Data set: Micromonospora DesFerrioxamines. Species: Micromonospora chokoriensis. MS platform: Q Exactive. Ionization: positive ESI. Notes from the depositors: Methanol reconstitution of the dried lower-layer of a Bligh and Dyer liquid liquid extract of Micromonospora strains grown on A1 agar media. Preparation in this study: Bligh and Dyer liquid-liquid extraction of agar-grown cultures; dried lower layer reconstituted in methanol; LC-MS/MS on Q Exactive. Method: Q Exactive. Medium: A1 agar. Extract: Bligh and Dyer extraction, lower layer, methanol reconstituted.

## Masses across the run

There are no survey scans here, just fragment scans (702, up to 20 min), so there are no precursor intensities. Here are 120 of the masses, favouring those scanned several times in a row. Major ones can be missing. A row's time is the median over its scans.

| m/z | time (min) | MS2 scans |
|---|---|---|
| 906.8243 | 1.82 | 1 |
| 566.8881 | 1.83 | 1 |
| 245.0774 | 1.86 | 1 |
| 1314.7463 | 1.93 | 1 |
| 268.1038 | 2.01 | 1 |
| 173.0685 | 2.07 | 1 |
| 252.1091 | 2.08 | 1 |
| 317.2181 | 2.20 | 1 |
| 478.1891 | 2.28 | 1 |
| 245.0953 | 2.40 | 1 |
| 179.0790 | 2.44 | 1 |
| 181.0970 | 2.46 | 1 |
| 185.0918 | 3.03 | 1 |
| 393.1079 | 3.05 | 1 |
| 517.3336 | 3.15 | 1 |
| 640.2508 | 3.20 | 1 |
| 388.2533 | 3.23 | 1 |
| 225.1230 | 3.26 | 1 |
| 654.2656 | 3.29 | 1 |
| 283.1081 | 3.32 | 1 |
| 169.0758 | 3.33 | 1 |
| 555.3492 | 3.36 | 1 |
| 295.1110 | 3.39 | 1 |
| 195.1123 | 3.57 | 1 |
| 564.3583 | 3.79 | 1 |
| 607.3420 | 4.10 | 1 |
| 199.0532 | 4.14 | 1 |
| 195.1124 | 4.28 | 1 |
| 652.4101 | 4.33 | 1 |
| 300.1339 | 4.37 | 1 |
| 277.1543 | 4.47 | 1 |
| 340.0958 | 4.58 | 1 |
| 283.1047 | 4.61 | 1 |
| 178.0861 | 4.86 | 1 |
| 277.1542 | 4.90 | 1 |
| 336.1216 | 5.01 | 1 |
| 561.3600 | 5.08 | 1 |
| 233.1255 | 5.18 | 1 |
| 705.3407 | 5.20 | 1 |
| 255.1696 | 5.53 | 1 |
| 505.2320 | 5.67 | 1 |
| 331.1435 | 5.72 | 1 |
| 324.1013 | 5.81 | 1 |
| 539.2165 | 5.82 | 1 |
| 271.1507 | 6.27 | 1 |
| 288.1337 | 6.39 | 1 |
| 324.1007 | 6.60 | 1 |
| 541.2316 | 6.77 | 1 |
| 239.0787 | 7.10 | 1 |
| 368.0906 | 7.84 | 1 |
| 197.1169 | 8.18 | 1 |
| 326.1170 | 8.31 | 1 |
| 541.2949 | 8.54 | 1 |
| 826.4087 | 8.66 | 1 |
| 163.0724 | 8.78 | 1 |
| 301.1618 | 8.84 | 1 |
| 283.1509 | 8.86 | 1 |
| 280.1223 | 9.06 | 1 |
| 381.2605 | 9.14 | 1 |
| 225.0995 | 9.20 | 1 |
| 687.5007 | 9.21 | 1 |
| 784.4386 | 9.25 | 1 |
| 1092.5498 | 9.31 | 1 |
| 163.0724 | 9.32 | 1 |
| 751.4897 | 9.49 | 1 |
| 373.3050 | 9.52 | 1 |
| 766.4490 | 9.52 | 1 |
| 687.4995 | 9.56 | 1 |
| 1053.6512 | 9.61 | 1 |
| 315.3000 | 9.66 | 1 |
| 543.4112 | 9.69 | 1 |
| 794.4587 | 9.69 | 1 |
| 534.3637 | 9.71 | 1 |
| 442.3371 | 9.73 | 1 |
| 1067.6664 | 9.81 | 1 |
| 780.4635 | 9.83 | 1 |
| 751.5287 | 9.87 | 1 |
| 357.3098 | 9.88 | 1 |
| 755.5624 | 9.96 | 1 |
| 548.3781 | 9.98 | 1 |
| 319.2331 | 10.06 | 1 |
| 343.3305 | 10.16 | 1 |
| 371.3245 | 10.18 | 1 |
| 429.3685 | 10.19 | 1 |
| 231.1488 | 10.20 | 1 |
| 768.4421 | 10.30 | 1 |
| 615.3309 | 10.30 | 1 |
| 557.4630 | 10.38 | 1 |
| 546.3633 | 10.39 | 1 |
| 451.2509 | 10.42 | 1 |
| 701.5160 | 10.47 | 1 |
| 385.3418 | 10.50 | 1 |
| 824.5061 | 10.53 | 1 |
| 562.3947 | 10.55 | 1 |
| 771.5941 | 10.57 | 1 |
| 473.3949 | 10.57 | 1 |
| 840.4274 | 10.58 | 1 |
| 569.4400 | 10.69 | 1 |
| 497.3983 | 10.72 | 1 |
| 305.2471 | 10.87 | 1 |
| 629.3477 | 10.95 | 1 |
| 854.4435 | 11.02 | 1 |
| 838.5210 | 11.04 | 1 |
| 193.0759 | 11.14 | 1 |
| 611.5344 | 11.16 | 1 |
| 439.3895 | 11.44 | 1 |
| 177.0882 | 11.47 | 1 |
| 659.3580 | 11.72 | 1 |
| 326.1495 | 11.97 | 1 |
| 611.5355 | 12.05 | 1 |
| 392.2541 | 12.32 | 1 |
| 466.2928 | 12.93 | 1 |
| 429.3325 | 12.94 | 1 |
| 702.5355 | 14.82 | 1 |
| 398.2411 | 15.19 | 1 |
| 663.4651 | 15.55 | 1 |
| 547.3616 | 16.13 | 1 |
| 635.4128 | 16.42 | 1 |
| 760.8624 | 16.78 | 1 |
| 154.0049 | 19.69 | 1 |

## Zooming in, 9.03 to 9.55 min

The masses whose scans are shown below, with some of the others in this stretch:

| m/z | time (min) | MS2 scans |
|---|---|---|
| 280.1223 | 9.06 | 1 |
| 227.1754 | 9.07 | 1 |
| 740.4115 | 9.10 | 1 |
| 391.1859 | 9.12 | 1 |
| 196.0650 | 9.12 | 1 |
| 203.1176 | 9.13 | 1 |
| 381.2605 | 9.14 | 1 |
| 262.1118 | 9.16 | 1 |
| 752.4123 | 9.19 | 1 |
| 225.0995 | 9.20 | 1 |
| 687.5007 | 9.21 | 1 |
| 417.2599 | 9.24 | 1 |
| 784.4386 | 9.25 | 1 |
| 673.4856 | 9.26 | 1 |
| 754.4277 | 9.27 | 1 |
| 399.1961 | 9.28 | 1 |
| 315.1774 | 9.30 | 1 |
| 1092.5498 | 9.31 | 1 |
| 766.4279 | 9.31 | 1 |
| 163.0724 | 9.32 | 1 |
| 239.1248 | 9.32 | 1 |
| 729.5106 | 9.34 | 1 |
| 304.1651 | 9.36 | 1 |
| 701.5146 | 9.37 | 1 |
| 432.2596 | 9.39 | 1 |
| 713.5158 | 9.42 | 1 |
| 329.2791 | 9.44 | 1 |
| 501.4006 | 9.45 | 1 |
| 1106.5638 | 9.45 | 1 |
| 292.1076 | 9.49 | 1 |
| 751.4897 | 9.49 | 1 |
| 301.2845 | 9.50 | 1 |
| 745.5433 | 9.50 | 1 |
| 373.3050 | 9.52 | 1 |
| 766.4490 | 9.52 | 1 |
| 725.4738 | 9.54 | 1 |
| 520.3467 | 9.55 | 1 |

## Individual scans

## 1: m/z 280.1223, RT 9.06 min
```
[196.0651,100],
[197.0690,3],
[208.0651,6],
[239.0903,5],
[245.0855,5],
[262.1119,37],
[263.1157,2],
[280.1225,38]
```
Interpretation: Ion C12H18N5OS+, likely [M+H]+ of C12H17N5OS; structure open.
Possible structures for C12H17N5OS [M+H]+ (probability):
  CSc1nc(NCC=C(C)CO)c2c(ncn2C)n1, p=19%
  CSc1nc(NCC=C(C)CO)c2ncn(C)c2n1 (in silico), p=6%
  CSc1nc(N(C)CC=C(C)CO)c2[nH]cnc2n1 (in silico), p=4%
  none of these, p=71%

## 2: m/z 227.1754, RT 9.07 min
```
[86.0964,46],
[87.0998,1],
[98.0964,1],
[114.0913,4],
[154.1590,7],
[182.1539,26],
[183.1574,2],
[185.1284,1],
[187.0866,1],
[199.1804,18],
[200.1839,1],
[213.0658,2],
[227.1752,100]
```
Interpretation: Composition C12H23N2O2+; not identified further. Class: Carboxylic acids and derivatives.

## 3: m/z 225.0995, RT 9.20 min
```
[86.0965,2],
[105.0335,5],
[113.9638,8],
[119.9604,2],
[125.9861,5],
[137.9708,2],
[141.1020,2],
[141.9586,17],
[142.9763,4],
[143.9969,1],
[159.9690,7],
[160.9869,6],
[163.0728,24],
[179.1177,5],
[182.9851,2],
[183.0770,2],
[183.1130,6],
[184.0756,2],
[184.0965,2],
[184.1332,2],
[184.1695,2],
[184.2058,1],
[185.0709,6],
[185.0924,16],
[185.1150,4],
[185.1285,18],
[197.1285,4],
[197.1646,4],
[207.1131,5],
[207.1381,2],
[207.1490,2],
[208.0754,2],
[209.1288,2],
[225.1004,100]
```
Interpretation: Composition C12H14N2NaO+; not identified further. This ion alone may not settle the call.

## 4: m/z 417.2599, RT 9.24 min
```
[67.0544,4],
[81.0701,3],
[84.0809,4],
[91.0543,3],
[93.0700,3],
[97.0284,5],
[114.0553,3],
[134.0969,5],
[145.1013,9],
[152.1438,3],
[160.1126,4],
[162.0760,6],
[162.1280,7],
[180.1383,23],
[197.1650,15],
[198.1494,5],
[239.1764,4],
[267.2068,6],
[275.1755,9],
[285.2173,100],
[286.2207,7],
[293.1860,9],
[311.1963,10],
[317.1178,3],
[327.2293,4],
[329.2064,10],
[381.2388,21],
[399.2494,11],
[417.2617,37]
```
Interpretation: Mass differences fit H2O to 399.2494, 2 H2O to 381.2388, C5H8O4 to 285.2173. By mass alone: 162.1280 C11H16N+, 162.0760 C6H12NO4+, 145.1013 C11H13+, 97.0284 C5H5O2+. Tentative formulas, best first: C20H37N2O7+ 0.19.

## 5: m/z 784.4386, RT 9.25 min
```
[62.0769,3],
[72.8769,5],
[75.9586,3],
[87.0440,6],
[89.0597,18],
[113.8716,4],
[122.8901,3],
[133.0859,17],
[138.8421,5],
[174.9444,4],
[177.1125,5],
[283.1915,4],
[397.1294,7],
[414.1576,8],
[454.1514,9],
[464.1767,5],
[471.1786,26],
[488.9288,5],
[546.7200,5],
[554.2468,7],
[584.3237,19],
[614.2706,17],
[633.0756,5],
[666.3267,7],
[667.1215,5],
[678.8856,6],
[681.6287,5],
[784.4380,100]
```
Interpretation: By mass alone: 133.0859 C6H13O3+, 89.0597 C4H9O2+, 87.0440 C4H7O2+.

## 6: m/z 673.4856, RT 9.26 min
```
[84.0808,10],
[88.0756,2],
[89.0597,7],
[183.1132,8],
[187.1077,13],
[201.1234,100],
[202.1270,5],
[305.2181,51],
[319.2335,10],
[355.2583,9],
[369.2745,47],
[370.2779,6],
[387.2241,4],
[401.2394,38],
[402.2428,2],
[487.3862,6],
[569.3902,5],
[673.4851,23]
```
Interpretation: By mass alone: 89.0597 C4H9O2+, 84.0808 C5H10N+.

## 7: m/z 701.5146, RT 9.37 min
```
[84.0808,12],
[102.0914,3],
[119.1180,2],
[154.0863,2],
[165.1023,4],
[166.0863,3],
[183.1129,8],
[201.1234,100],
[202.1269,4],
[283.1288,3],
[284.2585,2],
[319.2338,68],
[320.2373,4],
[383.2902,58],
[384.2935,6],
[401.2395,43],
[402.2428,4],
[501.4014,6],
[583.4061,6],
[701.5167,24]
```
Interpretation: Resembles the [M+H]+ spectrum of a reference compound (CCCCCCCCCCCCCC(=O)N(O)CCCCCNC(=O)CCC(=O)N(O)CCCCCNC(=O)CCC(=O)N(O)CCCCCN, m/z 729.5484); the precursor differs by -C2H4. Ion C35H69N6O8+, neutral C35H68N6O8. Likely change: C2H4 fewer (chain two carbons shorter). Treat the relationship as a lead only.

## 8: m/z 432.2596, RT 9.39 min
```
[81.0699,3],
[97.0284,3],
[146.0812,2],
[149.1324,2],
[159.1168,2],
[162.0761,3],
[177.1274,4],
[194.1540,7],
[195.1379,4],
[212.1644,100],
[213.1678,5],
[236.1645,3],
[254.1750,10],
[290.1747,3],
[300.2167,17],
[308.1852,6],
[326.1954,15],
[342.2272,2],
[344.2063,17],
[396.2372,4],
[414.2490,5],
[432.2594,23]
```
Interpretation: Mass differences fit C5H8O4 to 300.2167. Best ion formula, uncertain: C22H34N5O4+.

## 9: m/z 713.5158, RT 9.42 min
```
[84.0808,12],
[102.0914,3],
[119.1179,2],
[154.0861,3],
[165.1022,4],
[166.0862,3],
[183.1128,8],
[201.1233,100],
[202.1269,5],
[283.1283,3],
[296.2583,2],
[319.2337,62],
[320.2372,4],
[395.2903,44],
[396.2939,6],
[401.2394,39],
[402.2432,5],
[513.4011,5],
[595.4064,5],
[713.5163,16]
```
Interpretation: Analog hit: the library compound | CCCCCCCCCCCCCC(=O)N(O)CCCCCNC(=O)CCC(=O)N(O)CCCCCNC(=O)CCC(=O)N(O)CCCCCN | [M+H]+ | delta -16.0313 | -CH4. Likely C36H68N6O8, observed as [M+H]+. The scaffold is a hypothesis.

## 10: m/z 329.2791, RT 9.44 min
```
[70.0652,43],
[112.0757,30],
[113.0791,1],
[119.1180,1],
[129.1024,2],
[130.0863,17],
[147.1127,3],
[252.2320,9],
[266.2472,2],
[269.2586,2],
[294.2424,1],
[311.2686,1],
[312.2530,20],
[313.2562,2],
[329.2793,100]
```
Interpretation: Composition C18H37N2O3+; not identified further.

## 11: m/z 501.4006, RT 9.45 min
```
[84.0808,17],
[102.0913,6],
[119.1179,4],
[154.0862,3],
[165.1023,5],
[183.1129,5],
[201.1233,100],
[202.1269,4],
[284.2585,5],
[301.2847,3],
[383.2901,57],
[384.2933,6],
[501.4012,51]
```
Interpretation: By mass alone: 165.1023 C9H13N2O+, 102.0913 C5H12NO+, 84.0808 C5H10N+. Tentative formulas, best first: C26H53N4O5+ 0.80. Top candidate: [M+H]+ of C26H52N4O5.

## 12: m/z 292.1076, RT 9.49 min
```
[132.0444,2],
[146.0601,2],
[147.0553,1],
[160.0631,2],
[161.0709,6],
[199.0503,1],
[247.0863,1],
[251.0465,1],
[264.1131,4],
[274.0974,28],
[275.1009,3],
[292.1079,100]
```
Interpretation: Ion C17H14N3O2+, likely [M+H]+ of C17H13N3O2; structure open. Class: Diazanaphthalenes.
Possible structures for C17H13N3O2 [M+H]+ (probability):
  O=C1Nc2ccccc2C1Cc1nc2ccccc2c(=O)[nH]1 (in silico), p=16%
  O=c1c2ccccc2nc2n1C1Nc3ccccc3C1(O)C2, p=5%
  none of these, p=79%

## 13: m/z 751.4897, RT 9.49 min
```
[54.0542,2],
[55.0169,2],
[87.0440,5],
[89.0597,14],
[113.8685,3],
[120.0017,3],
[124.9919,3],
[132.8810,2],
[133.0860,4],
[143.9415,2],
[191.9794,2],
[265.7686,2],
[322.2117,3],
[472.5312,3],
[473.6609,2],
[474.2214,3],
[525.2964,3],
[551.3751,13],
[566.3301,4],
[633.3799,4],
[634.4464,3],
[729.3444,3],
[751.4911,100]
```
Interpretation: By mass alone: 133.0860 C6H13O3+, 89.0597 C4H9O2+, 87.0440 C4H7O2+.

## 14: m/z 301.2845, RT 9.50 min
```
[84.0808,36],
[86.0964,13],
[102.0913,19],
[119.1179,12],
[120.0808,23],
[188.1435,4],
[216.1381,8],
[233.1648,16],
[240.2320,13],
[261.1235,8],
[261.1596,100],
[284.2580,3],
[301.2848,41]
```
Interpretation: Ion C17H37N2O2+, likely [M+H]+ of C17H36N2O2; structure open.

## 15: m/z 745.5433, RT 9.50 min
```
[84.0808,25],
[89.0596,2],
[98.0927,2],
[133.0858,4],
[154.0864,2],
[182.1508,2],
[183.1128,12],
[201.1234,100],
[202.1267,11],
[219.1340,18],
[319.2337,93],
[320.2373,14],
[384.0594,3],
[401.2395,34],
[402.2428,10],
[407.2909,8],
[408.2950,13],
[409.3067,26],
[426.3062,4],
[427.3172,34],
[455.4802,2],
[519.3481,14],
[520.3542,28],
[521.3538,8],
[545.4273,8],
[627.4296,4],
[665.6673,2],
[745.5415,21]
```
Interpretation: Ion C37H73N6O9+, likely [M+H]+ of C37H72N6O9; structure open. Class: Fatty Acyls.

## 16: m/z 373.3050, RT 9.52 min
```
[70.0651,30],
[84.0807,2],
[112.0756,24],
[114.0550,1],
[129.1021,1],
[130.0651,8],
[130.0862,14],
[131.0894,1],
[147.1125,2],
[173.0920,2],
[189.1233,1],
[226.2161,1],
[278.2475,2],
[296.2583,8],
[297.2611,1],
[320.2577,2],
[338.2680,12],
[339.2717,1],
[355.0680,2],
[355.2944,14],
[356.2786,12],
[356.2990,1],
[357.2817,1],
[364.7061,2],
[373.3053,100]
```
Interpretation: Ion C20H41N2O4+, likely [M+H]+ of C20H40N2O4; structure open.
Possible structures for C20H40N2O4 [M+H]+ (probability):
  CCCCCCCCCCCCC(O)CC(=O)NC(CCCN)C(=O)O (in silico), p=14%
  3-hydroxytetradecanoyl lysine, CCCCCCCCCCCC(O)CC(=O)NC(CCCCN)C(=O)O (in silico), p=3%
  none of these, p=83%

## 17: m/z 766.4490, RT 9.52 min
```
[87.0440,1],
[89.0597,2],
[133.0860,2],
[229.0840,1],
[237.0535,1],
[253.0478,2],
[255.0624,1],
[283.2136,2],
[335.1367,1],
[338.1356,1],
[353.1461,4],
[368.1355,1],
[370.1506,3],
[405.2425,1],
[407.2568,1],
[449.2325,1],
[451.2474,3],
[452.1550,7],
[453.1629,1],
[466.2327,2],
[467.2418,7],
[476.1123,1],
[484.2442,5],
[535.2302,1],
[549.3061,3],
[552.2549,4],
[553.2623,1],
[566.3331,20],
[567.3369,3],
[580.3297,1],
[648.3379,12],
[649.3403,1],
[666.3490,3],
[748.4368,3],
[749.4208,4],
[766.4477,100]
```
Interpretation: By mass alone: 133.0860 C6H13O3+, 89.0597 C4H9O2+.

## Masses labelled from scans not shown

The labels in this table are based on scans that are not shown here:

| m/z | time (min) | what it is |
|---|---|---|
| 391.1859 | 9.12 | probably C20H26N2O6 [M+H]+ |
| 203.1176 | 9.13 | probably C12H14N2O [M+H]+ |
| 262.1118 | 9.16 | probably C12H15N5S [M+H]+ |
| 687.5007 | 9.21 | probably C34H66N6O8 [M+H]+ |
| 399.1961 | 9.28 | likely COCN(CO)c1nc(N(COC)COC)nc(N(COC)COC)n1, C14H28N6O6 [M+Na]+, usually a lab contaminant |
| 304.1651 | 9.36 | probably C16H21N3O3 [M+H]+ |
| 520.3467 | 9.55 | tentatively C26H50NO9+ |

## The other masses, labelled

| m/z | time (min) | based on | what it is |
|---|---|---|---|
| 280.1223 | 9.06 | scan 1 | probably C12H17N5OS [M+H]+ |
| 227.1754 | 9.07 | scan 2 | C12H23N2O2+ |
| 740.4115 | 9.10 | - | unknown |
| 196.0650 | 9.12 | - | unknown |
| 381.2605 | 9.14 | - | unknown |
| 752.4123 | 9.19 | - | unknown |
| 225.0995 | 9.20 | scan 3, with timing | probably [M+Na]+ of the molecule that gives 203.1176 (C12H14N2O) |
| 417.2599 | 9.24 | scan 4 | unknown |
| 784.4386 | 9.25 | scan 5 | unknown |
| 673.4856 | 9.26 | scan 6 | unknown |
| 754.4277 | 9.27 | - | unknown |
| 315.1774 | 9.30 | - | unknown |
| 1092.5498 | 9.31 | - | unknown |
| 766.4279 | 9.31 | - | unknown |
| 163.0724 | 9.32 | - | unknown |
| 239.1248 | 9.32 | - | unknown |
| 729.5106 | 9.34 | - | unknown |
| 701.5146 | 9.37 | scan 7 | probably C35H68N6O8 [M+H]+ |
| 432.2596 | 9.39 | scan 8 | tentatively C22H34N5O4+ |
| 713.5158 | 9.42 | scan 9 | probably C36H68N6O8 [M+H]+ |
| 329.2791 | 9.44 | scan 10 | C18H37N2O3+ |
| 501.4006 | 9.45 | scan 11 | unknown |
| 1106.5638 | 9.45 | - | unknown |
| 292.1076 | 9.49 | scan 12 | probably C17H13N3O2 [M+H]+ |
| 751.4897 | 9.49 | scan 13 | unknown |
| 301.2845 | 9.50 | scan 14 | probably C17H36N2O2 [M+H]+ |
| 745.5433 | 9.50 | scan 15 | probably C37H72N6O9 [M+H]+ |
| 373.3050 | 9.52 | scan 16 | probably C20H40N2O4 [M+H]+ |
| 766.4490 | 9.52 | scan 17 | unknown |
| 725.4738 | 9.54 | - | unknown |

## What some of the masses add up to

- At 9.13 min, 2 masses probably come from one molecule, C12H14N2O: 203.1176 [M+H]+ and 225.0995 [M+Na]+.